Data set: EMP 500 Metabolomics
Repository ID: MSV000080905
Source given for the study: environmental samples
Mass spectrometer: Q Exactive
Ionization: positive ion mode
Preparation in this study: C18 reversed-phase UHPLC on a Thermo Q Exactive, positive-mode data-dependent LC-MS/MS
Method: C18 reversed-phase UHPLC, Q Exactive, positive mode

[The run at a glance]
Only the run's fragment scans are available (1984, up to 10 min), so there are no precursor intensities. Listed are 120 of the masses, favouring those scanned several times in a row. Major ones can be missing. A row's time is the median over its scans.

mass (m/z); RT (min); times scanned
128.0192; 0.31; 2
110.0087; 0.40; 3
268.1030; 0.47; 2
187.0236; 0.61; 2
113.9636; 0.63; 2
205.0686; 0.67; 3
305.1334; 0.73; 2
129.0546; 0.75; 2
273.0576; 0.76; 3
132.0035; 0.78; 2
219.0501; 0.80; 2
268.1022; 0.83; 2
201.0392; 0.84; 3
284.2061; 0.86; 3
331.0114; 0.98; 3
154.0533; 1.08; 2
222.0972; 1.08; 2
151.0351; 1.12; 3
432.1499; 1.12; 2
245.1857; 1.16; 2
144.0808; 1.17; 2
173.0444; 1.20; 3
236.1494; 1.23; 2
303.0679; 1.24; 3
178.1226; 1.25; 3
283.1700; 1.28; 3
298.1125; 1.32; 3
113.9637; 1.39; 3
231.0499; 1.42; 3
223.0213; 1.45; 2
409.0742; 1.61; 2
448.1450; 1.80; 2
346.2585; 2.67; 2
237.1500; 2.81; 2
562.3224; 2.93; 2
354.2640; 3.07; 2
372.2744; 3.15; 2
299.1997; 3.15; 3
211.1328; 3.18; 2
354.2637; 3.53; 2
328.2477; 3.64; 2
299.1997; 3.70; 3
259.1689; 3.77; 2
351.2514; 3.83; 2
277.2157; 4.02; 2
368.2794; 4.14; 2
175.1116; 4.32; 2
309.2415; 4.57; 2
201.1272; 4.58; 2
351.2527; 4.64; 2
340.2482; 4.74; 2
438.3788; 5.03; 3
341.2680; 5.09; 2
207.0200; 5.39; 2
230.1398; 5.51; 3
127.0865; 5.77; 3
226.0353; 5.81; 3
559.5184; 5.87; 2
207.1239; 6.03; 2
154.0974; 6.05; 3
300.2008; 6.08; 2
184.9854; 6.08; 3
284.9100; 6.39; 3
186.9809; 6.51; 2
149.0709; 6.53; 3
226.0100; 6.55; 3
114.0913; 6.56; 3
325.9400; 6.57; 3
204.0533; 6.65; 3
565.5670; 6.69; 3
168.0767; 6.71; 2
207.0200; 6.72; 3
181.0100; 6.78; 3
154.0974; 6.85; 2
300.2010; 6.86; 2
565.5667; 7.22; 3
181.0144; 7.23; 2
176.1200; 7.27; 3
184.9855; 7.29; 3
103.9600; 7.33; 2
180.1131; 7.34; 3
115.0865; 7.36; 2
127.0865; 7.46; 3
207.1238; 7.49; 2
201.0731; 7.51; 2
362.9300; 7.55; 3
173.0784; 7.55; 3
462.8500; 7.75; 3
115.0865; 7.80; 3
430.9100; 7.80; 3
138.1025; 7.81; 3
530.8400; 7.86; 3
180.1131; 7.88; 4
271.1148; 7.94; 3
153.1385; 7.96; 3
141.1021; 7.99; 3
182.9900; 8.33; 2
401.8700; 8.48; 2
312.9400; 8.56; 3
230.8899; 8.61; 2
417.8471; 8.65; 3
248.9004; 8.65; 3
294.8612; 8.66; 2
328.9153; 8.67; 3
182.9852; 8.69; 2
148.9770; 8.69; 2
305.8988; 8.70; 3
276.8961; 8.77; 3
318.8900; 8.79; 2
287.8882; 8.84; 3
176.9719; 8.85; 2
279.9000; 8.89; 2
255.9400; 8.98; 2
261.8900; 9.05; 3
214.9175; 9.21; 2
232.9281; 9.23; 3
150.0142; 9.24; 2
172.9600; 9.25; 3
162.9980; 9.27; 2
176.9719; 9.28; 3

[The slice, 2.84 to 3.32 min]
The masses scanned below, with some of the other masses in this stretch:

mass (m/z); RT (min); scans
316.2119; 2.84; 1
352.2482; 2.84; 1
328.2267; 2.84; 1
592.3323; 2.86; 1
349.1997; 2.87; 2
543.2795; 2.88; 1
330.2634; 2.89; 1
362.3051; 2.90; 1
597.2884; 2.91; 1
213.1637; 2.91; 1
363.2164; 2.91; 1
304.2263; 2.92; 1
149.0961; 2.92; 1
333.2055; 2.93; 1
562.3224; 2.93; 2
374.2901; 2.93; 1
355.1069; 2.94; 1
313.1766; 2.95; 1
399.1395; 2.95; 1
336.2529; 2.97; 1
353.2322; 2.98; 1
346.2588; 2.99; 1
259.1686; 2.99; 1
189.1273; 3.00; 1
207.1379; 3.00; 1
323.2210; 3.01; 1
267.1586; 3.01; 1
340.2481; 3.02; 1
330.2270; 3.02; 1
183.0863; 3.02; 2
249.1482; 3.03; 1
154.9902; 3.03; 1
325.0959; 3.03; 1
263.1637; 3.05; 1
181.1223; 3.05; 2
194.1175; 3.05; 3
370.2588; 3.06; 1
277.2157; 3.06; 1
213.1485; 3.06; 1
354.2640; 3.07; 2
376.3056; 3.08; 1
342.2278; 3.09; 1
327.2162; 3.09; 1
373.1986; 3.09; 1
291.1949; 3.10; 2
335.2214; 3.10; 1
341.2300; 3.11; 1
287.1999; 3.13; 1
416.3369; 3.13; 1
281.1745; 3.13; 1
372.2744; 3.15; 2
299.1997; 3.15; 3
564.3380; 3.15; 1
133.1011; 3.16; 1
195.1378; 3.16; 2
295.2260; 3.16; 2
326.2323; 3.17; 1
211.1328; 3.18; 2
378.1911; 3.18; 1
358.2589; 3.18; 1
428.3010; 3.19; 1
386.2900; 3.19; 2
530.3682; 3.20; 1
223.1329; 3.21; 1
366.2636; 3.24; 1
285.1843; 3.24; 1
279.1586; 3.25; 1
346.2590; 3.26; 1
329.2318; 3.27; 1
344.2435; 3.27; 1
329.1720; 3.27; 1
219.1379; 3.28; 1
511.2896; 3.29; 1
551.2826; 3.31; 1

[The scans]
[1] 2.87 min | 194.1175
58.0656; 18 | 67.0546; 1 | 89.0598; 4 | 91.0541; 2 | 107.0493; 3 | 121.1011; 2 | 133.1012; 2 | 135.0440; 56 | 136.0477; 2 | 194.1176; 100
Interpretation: Ion C11H16NO2+, likely [M]+ of C11H16NO2; structure open. Confidence 0.86.
Structure candidates for C11H16NO2 [M]+, most likely first:
- (4-carboxyphenyl)methyl-trimethylazanium, C[N+](C)(C)Cc1ccc(C(=O)O)cc1: 0.57
- (3-carboxyphenyl)methyl-trimethylazanium, C[N+](C)(C)Cc1cccc(C(=O)O)c1: 0.06
- not listed: 0.37
Peak assignments:
- 58.0656: C3H8N+
- 107.0493: C7H7O+
- 135.0440: C8H7O2+
- 194.1176: C11H16NO2+ (precursor)

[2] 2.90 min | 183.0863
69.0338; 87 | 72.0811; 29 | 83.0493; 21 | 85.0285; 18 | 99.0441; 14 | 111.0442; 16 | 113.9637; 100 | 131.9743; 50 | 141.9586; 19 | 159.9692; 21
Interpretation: Ion C6H15O6+, likely [M+H]+ of C6H14O6; structure open. Much of the strong signal is not assigned to this ion.

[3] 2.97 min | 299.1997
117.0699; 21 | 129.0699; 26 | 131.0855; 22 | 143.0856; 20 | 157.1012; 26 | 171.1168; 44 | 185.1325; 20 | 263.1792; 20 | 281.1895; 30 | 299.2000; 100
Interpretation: The ion is C20H27O2+. Confidence 1.00.
Peak assignments:
- 117.0699: C9H9+
- 129.0699: C10H9+
- 131.0855: C10H11+
- 143.0856: C11H11+
- 157.1012: C12H13+
- 171.1168: C13H15+
- 185.1325: C14H17+
- 263.1792: C20H23+
- 281.1895: C20H25O+
- 299.2000: C20H27O2+ (precursor)

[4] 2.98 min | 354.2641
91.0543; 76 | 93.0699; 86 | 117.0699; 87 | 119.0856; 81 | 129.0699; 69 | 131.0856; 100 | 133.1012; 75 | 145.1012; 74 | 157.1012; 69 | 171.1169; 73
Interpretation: Ion C20H36NO4+, likely [M+NH4]+ of C20H32O4; structure open. Confidence 0.98.
Peak assignments:
- 91.0543: C7H7+
- 93.0699: C7H9+
- 117.0699: C9H9+
- 119.0856: C9H11+
- 129.0699: C10H9+
- 131.0856: C10H11+
- 133.1012: C10H13+
- 145.1012: C11H13+
- 157.1012: C12H13+
- 171.1169: C13H15+

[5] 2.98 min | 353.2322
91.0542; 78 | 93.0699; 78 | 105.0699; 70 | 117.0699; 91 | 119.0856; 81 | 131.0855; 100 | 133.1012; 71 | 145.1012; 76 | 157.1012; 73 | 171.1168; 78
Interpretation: Ion C20H33O5+, likely [M+H]+ of C20H32O5; structure open. Confidence 0.96.
Peak assignments:
- 91.0542: C7H7+
- 93.0699: C7H9+
- 105.0699: C8H9+
- 117.0699: C9H9+
- 119.0856: C9H11+
- 131.0855: C10H11+
- 133.1012: C10H13+
- 145.1012: C11H13+
- 157.1012: C12H13+
- 171.1168: C13H15+

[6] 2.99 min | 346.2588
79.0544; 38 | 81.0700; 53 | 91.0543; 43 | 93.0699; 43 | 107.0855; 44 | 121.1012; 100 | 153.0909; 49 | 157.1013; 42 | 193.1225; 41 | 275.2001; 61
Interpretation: Ion C18H36NO5+, likely [M+NH4]+ of C18H32O5; structure open. Confidence 0.95. Likely class: Fatty Acyls.
Peak assignments:
- 79.0544: C6H7+
- 81.0700: C6H9+
- 91.0543: C7H7+
- 93.0699: C7H9+
- 107.0855: C8H11+
- 121.1012: C9H13+
- 153.0909: C9H13O2+
- 157.1013: C12H13+
- 275.2001: C18H27O2+

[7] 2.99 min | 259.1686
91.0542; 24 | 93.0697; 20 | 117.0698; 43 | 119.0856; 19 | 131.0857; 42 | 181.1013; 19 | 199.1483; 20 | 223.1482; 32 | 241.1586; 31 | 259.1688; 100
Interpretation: The ion is C17H23O2+. Confidence 1.00.
Peak assignments:
- 91.0542: C7H7+
- 93.0697: C7H9+
- 117.0698: C9H9+
- 119.0856: C9H11+
- 131.0857: C10H11+
- 181.1013: C14H13+
- 199.1483: C15H19+
- 223.1482: C17H19+
- 241.1586: C17H21O+
- 259.1688: C17H23O2+ (precursor)

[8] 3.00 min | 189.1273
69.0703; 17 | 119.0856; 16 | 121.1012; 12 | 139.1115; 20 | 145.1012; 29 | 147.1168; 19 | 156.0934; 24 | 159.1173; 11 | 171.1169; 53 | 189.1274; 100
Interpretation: The ion is C13H17O+. Confidence 1.00.
Peak assignments:
- 69.0703: C5H9+
- 119.0856: C9H11+
- 121.1012: C9H13+
- 139.1115: C9H15O+
- 145.1012: C11H13+
- 147.1168: C11H15+
- 156.0934: C12H12+•
- 159.1173: C12H15+
- 171.1169: C13H15+
- 189.1274: C13H17O+ (precursor)

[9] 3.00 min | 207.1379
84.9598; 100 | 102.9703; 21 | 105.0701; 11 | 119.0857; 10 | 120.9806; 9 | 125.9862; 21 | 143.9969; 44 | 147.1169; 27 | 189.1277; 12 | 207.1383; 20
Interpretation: Ion C13H19O2+, likely [M+H]+ of C13H18O2; structure open. Much of the strong signal is not assigned to this ion.

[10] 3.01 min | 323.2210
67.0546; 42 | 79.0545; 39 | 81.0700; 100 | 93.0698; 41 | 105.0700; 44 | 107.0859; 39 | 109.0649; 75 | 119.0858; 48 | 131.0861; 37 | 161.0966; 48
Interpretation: The ion is C19H31O4+. Confidence 1.00.
Peak assignments:
- 67.0546: C5H7+
- 79.0545: C6H7+
- 81.0700: C6H9+
- 93.0698: C7H9+
- 105.0700: C8H9+
- 107.0859: C8H11+
- 109.0649: C7H9O+
- 119.0858: C9H11+
- 131.0861: C10H11+
- 161.0966: C11H13O+

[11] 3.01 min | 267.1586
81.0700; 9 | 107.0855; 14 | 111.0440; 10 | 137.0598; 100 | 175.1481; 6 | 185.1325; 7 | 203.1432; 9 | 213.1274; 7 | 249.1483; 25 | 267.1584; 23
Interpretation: The ion is C15H23O4+. Confidence 1.00.
Peak assignments:
- 81.0700: C6H9+
- 107.0855: C8H11+
- 111.0440: C6H7O2+
- 137.0598: C8H9O2+
- 175.1481: C13H19+
- 185.1325: C14H17+
- 203.1432: C14H19O+
- 213.1274: C15H17O+
- 249.1483: C15H21O3+
- 267.1584: C15H23O4+ (precursor)

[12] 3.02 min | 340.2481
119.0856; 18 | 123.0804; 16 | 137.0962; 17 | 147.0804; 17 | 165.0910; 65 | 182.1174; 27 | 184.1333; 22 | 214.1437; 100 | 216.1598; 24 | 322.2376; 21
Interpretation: Ion C19H34NO4+, likely [M+H]+ of C19H33NO4; structure open. Confidence 0.72.
Peak assignments:
- 119.0856: C9H11+
- 123.0804: C8H11O+
- 137.0962: C9H13O+
- 147.0804: C10H11O+
- 165.0910: C10H13O2+
- 182.1174: C10H16NO2+
- 184.1333: C10H18NO2+
- 214.1437: C11H20NO3+
- 216.1598: C11H22NO3+
- 322.2376: C19H32NO3+

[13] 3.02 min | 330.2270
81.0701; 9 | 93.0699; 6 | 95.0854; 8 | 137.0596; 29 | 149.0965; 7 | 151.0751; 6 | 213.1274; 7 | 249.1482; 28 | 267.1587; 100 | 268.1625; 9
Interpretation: Ion C17H32NO5+, likely [M+NH4]+ of C17H28O5; structure open. Confidence 0.92.
Peak assignments:
- 81.0701: C6H9+
- 93.0699: C7H9+
- 95.0854: C7H11+
- 137.0596: C8H9O2+
- 149.0965: C10H13O+
- 151.0751: C9H11O2+
- 213.1274: C15H17O+
- 249.1482: C15H21O3+
- 267.1587: C15H23O4+

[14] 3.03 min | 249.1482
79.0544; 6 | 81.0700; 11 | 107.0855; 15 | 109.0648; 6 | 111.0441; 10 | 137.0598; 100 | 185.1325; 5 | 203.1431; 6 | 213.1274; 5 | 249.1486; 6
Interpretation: The ion is C15H21O3+. Confidence 1.00.
Peak assignments:
- 79.0544: C6H7+
- 81.0700: C6H9+
- 107.0855: C8H11+
- 109.0648: C7H9O+
- 111.0441: C6H7O2+
- 137.0598: C8H9O2+
- 185.1325: C14H17+
- 203.1431: C14H19O+
- 213.1274: C15H17O+
- 249.1486: C15H21O3+ (precursor)

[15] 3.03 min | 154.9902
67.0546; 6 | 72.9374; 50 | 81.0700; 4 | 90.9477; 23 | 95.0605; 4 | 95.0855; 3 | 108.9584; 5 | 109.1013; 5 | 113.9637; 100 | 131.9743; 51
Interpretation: Likely inorganic or metal-containing ion. Confidence 0.80.

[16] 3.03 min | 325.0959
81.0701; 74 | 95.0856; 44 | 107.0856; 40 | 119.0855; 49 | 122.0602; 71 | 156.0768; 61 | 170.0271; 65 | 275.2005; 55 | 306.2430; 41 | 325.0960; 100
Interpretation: Ion C13H17N4O4S+, likely [M+H]+ of C13H16N4O4S; structure open. Confidence 0.91. Likely class: Benzene and substituted derivatives. This scan alone may not settle the call.
Structure candidates for C13H16N4O4S [M+H]+, most likely first:
- CNc1ccc(S(=O)(=O)Nc2cc(OC)nc(OC)n2)cc1 (in silico): 0.13
- not listed: 0.87
Peak assignments:
- 81.0701: C6H9+
- 95.0856: C7H11+
- 107.0856: C8H11+
- 119.0855: C9H11+
- 122.0602: C7H8NO+
- 156.0768: C6H10N3O2+
- 170.0271: C7H8NO2S+
- 325.0960: C13H17N4O4S+ (precursor)

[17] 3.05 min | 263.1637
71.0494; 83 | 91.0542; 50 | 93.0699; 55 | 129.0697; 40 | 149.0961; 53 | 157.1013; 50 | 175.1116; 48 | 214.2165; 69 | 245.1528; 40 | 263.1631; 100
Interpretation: The ion is C16H23O3+. Confidence 1.00.
Peak assignments:
- 71.0494: C4H7O+
- 91.0542: C7H7+
- 93.0699: C7H9+
- 129.0697: C10H9+
- 149.0961: C10H13O+
- 157.1013: C12H13+
- 175.1116: C12H15O+
- 245.1528: C16H21O2+
- 263.1631: C16H23O3+ (precursor)

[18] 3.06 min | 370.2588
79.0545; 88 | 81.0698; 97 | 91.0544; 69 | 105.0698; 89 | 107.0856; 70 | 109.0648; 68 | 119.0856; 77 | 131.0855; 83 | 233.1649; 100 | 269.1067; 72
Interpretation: Appears at about the same time as scan 5, and together they fit one molecule, C20H32O5, as [M+H]+ there and [M+NH4]+ here. That would make the ion C20H36NO5+.
Peak assignments:
- 79.0545: C6H7+
- 81.0698: C6H9+
- 91.0544: C7H7+
- 105.0698: C8H9+
- 107.0856: C8H11+
- 109.0648: C7H9O+
- 119.0856: C9H11+
- 131.0855: C10H11+

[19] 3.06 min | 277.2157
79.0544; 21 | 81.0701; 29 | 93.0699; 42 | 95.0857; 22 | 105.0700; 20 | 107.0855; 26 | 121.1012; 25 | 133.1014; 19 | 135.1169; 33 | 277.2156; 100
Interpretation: The ion is C18H29O2+. Confidence 1.00.
Peak assignments:
- 79.0544: C6H7+
- 81.0701: C6H9+
- 93.0699: C7H9+
- 95.0857: C7H11+
- 105.0700: C8H9+
- 107.0855: C8H11+
- 121.1012: C9H13+
- 133.1014: C10H13+
- 135.1169: C10H15+
- 277.2156: C18H29O2+ (precursor)

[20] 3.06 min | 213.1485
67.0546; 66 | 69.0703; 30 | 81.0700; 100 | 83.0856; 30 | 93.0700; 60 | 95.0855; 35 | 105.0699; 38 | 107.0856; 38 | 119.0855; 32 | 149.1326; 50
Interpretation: The ion is C12H21O3+. Confidence 1.00.
Peak assignments:
- 67.0546: C5H7+
- 69.0703: C5H9+
- 81.0700: C6H9+
- 83.0856: C6H11+
- 93.0700: C7H9+
- 95.0855: C7H11+
- 105.0699: C8H9+
- 107.0856: C8H11+
- 119.0855: C9H11+
- 149.1326: C11H17+

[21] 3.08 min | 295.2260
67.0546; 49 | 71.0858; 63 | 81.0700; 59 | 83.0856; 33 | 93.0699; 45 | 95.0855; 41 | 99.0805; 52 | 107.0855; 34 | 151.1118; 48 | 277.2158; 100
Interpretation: The ion is C18H31O3+. Confidence 1.00.
Peak assignments:
- 67.0546: C5H7+
- 71.0858: C5H11+
- 81.0700: C6H9+
- 83.0856: C6H11+
- 93.0699: C7H9+
- 95.0855: C7H11+
- 99.0805: C6H11O+
- 107.0855: C8H11+
- 151.1118: C10H15O+
- 277.2158: C18H29O2+

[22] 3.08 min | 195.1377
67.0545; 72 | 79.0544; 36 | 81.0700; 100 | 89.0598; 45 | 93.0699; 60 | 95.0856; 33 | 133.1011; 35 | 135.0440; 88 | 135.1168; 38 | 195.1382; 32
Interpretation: The ion is C12H19O2+. Confidence 1.00.
Peak assignments:
- 67.0545: C5H7+
- 79.0544: C6H7+
- 81.0700: C6H9+
- 93.0699: C7H9+
- 95.0856: C7H11+
- 133.1011: C10H13+
- 135.1168: C10H15+
- 195.1382: C12H19O2+ (precursor)

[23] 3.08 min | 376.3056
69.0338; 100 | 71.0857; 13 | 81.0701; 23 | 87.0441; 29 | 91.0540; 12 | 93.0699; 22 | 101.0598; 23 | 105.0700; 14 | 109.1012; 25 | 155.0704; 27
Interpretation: Ion C20H42NO5+, likely [M+NH4]+ of C20H38O5; structure open. Confidence 0.76.
Peak assignments:
- 69.0338: C4H5O+
- 71.0857: C5H11+
- 81.0701: C6H9+
- 87.0441: C4H7O2+
- 91.0540: C7H7+
- 93.0699: C7H9+
- 101.0598: C5H9O2+
- 105.0700: C8H9+
- 109.1012: C8H13+
- 155.0704: C8H11O3+

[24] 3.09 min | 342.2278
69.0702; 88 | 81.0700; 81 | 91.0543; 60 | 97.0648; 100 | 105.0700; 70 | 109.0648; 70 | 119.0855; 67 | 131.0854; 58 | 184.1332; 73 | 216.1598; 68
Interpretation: Best ion formula, uncertain: C18H32NO5+. Confidence 0.62.
Peak assignments:
- 69.0702: C5H9+
- 81.0700: C6H9+
- 91.0543: C7H7+
- 97.0648: C6H9O+
- 105.0700: C8H9+
- 109.0648: C7H9O+
- 119.0855: C9H11+
- 131.0854: C10H11+
- 184.1332: C10H18NO2+
- 216.1598: C11H22NO3+

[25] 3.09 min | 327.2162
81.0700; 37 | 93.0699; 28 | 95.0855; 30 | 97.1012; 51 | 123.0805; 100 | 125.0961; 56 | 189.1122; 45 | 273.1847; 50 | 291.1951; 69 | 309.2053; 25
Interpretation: Ion C18H31O5+, likely [M+H]+ of C18H30O5; structure open. Confidence 0.75.
Peak assignments:
- 81.0700: C6H9+
- 93.0699: C7H9+
- 95.0855: C7H11+
- 97.1012: C7H13+
- 123.0805: C8H11O+
- 125.0961: C8H13O+
- 189.1122: C9H17O4+
- 273.1847: C18H25O2+
- 291.1951: C18H27O3+
- 309.2053: C18H29O4+

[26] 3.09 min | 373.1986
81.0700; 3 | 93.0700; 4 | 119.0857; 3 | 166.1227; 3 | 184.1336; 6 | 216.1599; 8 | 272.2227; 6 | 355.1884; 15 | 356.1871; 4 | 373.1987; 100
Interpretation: Ion C20H30NaO5+, likely [M+Na]+ of C20H30O5; structure open. Confidence 0.73.
Peak assignments:
- 81.0700: C6H9+
- 93.0700: C7H9+
- 119.0857: C9H11+
- 355.1884: C20H28NaO4+
- 373.1987: C20H30NaO5+ (precursor)

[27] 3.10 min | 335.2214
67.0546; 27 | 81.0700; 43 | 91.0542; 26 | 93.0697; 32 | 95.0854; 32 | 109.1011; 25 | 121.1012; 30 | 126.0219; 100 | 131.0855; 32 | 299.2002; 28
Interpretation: The ion is C20H31O4+. Confidence 1.00.
Structure candidates for C20H32O5 [M+H-H2O]+, most likely first:
- CCC=CCC(O)C=CC1C(O)CC(=O)C1CCCCCCC(=O)O: 0.04
- CCC(O)C=CC1C(O)CC(=O)C1CC=CCCCCCCC(=O)O: 0.03
- not listed: 0.93
Peak assignments:
- 67.0546: C5H7+
- 81.0700: C6H9+
- 91.0542: C7H7+
- 93.0697: C7H9+
- 95.0854: C7H11+
- 109.1011: C8H13+
- 121.1012: C9H13+
- 131.0855: C10H11+
- 299.2002: C20H27O2+

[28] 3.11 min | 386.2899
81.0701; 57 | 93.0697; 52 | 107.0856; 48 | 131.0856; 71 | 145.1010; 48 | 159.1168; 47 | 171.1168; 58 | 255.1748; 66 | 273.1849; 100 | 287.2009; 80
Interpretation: Best ion formula, uncertain: C21H40NO5+. Confidence 0.86.
Structure candidates for C21H36O5 [M+NH4]+, most likely first:
- Carboprost, CCCCCC(C)(O)C=CC1C(O)CC(O)C1CC=CCCCC(=O)O: 0.10
- not listed: 0.90
Peak assignments:
- 81.0701: C6H9+
- 93.0697: C7H9+
- 107.0856: C8H11+
- 131.0856: C10H11+
- 145.1010: C11H13+
- 159.1168: C12H15+
- 171.1168: C13H15+
- 255.1748: C18H23O+
- 273.1849: C18H25O2+
- 287.2009: C19H27O2+

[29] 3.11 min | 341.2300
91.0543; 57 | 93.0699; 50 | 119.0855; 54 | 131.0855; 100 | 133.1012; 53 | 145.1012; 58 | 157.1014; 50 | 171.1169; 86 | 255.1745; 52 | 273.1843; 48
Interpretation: The ion is C19H33O5+. Confidence 0.99.
Peak assignments:
- 91.0543: C7H7+
- 93.0699: C7H9+
- 119.0855: C9H11+
- 131.0855: C10H11+
- 133.1012: C10H13+
- 145.1012: C11H13+
- 157.1014: C12H13+
- 171.1169: C13H15+
- 255.1745: C18H23O+
- 273.1843: C18H25O2+

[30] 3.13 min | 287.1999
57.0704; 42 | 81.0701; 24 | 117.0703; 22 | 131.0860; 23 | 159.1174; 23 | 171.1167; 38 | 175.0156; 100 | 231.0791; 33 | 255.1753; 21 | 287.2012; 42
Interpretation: The ion is C19H27O2+. Confidence 1.00.
Peak assignments:
- 57.0704: C4H9+
- 81.0701: C6H9+
- 117.0703: C9H9+
- 131.0860: C10H11+
- 159.1174: C12H15+
- 171.1167: C13H15+
- 255.1753: C18H23O+
- 287.2012: C19H27O2+ (precursor)

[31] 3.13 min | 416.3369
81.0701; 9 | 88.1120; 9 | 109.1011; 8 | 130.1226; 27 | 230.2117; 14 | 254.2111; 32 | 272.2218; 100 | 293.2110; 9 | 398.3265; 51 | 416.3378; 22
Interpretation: Ion C23H46NO5+, likely [M+H]+ of C23H45NO5; structure open. Confidence 0.83.
Peak assignments:
- 81.0701: C6H9+
- 88.1120: C5H14N+
- 109.1011: C8H13+
- 130.1226: C7H16NO+
- 230.2117: C13H28NO2+
- 254.2111: C15H28NO2+
- 272.2218: C15H30NO3+
- 398.3265: C23H44NO4+
- 416.3378: C23H46NO5+ (precursor)

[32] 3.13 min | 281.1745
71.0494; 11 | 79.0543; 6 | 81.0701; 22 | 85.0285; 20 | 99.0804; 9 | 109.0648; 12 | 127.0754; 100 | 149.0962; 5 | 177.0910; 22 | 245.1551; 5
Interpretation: The ion is C16H25O4+. Confidence 1.00.
Peak assignments:
- 71.0494: C4H7O+
- 79.0543: C6H7+
- 81.0701: C6H9+
- 85.0285: C4H5O2+
- 99.0804: C6H11O+
- 109.0648: C7H9O+
- 127.0754: C7H11O2+
- 149.0962: C10H13O+
- 177.0910: C11H13O2+

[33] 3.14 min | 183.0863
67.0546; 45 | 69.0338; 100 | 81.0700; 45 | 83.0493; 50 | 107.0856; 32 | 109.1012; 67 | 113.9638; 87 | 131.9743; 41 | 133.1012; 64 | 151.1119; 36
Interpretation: The ion is C6H15O6+. Much of the strong signal is not assigned to this ion.

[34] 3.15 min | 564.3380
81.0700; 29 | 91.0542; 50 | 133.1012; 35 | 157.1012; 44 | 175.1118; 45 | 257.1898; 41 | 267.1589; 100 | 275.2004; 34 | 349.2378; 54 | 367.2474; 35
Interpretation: Ion C27H50NO11+, likely [M+NH4]+ of C27H46O11; structure open. Confidence 0.91.
Peak assignments:
- 81.0700: C6H9+
- 91.0542: C7H7+
- 133.1012: C10H13+
- 157.1012: C12H13+
- 175.1118: C12H15O+
- 257.1898: C18H25O+
- 267.1589: C15H23O4+
- 275.2004: C18H27O2+
- 367.2474: C21H35O5+

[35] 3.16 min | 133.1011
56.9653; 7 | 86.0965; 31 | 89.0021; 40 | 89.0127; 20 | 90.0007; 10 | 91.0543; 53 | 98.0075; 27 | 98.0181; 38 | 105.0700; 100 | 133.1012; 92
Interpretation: Precursor loses C2H4 to 105.0700, C3H6 to 91.0543. By mass alone: 105.0700 C8H9+, 91.0543 C7H7+. Often a marker: 91.0543 (benzyl or tropylium); isomers are possible.

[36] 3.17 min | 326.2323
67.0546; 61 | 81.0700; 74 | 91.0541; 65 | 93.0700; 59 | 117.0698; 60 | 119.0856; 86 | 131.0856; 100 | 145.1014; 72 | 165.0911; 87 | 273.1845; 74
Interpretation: The ion is C18H32NO4+. Confidence 1.00.
Peak assignments:
- 67.0546: C5H7+
- 81.0700: C6H9+
- 91.0541: C7H7+
- 93.0700: C7H9+
- 117.0698: C9H9+
- 119.0856: C9H11+
- 131.0856: C10H11+
- 145.1014: C11H13+
- 165.0911: C10H13O2+
- 273.1845: C18H25O2+

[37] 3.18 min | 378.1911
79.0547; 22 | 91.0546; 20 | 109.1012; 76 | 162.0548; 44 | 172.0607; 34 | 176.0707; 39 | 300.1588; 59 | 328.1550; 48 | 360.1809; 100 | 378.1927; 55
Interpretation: Ion C20H28NO6+, likely [M+H]+ of C20H27NO6; structure open. Confidence 0.90.
Peak assignments:
- 79.0547: C6H7+
- 91.0546: C7H7+
- 109.1012: C8H13+
- 162.0548: C9H8NO2+
- 172.0607: C7H10NO4+
- 176.0707: C10H10NO2+
- 300.1588: C18H22NO3+
- 328.1550: C19H22NO4+
- 360.1809: C20H26NO5+
- 378.1927: C20H28NO6+ (precursor)

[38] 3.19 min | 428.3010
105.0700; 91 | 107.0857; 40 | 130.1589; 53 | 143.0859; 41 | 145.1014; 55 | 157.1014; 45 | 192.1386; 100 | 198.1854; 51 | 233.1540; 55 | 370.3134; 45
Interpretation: The ion is C23H42NO6+. This scan alone may not settle the call. Confidence 0.94.
Peak assignments:
- 105.0700: C8H9+
- 107.0857: C8H11+
- 143.0859: C11H11+
- 145.1014: C11H13+
- 157.1014: C12H13+
- 192.1386: C12H18NO+
- 198.1854: C12H24NO+
- 233.1540: C15H21O2+

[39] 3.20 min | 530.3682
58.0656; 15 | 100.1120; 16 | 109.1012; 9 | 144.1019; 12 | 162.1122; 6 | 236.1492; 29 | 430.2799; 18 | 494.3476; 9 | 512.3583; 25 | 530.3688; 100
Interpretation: Ion C28H52NO8+, likely [M+H]+ of C28H51NO8; structure open. Confidence 0.91.
Peak assignments:
- 58.0656: C3H8N+
- 100.1120: C6H14N+
- 109.1012: C8H13+
- 144.1019: C7H14NO2+
- 162.1122: C7H16NO3+
- 236.1492: C10H22NO5+
- 430.2799: C22H40NO7+
- 494.3476: C28H48NO6+
- 512.3583: C28H50NO7+
- 530.3688: C28H52NO8+ (precursor)

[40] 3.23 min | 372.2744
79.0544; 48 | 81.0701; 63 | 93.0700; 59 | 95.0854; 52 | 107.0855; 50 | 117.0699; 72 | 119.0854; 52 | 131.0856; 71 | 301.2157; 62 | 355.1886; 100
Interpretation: Ion C20H38NO5+, likely [M+NH4]+ of C20H34O5; structure open. Confidence 0.94.
Structure candidates for C20H34O5 [M+NH4]+, most likely first:
- alprostadil, CCCCCC(O)C=CC1C(O)CC(=O)C1CCCCCCC(=O)O: 0.08
- Prostaglandin H1, CCCCCC(O)C=CC1C2CC(OO2)C1CCCCCCC(=O)O: 0.07
- CCC(O)C=CC1C(O)CC(O)C1CC=CCCCCCCC(=O)O: 0.06
- not listed: 0.79
Peak assignments:
- 79.0544: C6H7+
- 81.0701: C6H9+
- 93.0700: C7H9+
- 95.0854: C7H11+
- 107.0855: C8H11+
- 117.0699: C9H9+
- 119.0854: C9H11+
- 131.0856: C10H11+
- 301.2157: C20H29O2+

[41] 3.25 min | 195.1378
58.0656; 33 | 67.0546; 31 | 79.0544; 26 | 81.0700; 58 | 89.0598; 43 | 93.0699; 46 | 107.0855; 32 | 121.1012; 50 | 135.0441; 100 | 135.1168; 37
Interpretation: The ion is C12H19O2+. Confidence 1.00.
Peak assignments:
- 67.0546: C5H7+
- 79.0544: C6H7+
- 81.0700: C6H9+
- 93.0699: C7H9+
- 107.0855: C8H11+
- 121.1012: C9H13+
- 135.1168: C10H15+

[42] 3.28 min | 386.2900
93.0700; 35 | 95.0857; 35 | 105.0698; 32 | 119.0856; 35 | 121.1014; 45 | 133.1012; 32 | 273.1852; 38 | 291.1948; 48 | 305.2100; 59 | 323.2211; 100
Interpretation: Ion C21H40NO5+, likely [M+NH4]+ of C21H36O5; structure open. Confidence 0.89.
Peak assignments:
- 93.0700: C7H9+
- 95.0857: C7H11+
- 105.0698: C8H9+
- 119.0856: C9H11+
- 121.1014: C9H13+
- 133.1012: C10H13+
- 273.1852: C18H25O2+
- 291.1948: C18H27O3+
- 305.2100: C19H29O3+
- 323.2211: C19H31O4+

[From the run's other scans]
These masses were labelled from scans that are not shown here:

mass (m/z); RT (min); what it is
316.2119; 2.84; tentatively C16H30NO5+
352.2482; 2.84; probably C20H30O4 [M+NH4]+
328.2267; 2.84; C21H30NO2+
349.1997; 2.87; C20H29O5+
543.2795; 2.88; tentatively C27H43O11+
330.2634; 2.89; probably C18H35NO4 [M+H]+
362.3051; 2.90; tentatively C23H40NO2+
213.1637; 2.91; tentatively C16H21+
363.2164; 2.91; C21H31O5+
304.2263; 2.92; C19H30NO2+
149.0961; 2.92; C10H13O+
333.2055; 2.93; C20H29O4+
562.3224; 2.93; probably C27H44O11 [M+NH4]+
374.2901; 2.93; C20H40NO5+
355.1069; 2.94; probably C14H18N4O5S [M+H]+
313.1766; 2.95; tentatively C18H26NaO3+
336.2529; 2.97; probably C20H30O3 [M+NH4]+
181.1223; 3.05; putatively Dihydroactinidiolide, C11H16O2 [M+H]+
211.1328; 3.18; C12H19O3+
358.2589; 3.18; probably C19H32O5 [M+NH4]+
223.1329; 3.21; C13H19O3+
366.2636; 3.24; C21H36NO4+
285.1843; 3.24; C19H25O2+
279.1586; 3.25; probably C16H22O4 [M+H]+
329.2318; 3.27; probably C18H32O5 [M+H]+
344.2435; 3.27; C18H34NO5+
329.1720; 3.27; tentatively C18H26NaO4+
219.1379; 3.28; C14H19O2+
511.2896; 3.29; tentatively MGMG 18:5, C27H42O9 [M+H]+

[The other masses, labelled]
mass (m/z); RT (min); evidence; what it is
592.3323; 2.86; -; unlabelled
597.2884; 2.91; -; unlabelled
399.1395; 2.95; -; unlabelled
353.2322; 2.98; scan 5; probably C20H32O5 [M+H]+
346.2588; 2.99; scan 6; probably C18H32O5 [M+NH4]+
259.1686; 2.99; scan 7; C17H23O2+
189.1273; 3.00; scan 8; C13H17O+
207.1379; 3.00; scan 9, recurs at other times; probably C13H18O2 [M+H]+ (the spectrum may be mixed) (perhaps background, or a peak's tail)
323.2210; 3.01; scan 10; C19H31O4+
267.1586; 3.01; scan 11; C15H23O4+
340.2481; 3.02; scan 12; probably C19H33NO4 [M+H]+
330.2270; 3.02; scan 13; probably C17H28O5 [M+NH4]+
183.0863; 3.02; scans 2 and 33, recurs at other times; probably C6H14O6 [M+H]+ (the spectrum may be mixed) (perhaps background, or a peak's tail)
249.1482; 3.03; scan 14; C15H21O3+
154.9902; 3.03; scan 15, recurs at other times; probably an inorganic or metal-containing ion (perhaps background, or a peak's tail)
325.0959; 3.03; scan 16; probably C13H16N4O4S [M+H]+
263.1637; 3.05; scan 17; C16H23O3+
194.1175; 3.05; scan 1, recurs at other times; probably C11H16NO2 [M]+ (perhaps background, or a peak's tail)
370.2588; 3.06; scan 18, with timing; probably [M+NH4]+ of the molecule that gives 353.2322 (C20H32O5)
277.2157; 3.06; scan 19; C18H29O2+
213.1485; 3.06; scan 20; C12H21O3+
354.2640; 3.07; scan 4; probably C20H32O4 [M+NH4]+
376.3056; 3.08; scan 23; probably C20H38O5 [M+NH4]+
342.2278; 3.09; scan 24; tentatively C18H32NO5+
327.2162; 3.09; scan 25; probably C18H30O5 [M+H]+
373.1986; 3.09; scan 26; probably C20H30O5 [M+Na]+
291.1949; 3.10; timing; probably [M+H-2H2O]+ of the molecule that gives 327.2162 (C18H30O5)
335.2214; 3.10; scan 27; C20H31O4+
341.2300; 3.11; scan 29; C19H33O5+
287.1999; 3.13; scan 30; C19H27O2+
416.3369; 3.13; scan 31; probably C23H45NO5 [M+H]+
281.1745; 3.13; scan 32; C16H25O4+
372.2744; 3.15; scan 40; probably C20H34O5 [M+NH4]+
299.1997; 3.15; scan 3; C20H27O2+
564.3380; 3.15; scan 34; probably C27H46O11 [M+NH4]+
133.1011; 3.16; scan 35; unlabelled
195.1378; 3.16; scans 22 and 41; C12H19O2+
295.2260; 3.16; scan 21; C18H31O3+
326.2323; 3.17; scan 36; C18H32NO4+
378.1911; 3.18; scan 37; probably C20H27NO6 [M+H]+
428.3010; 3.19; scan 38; probably C23H42NO6+
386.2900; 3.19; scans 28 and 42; probably C21H36O5 [M+NH4]+
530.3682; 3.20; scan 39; probably C28H51NO8 [M+H]+
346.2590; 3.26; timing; probably [M+NH4]+ of the molecule that gives 329.2318 (C18H32O5)
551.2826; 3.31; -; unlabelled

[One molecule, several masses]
- At 2.98 min, 2 masses probably come from one molecule, C20H32O5: 353.2322 [M+H]+ and 370.2588 [M+NH4]+.
- At 3.09 min, 2 masses probably come from one molecule, C18H30O5: 327.2162 [M+H]+ and 291.1949 [M+H-2H2O]+.
- At 3.27 min, 2 masses probably come from one molecule, C18H32O5: 329.2318 [M+H]+ and 346.2590 [M+NH4]+.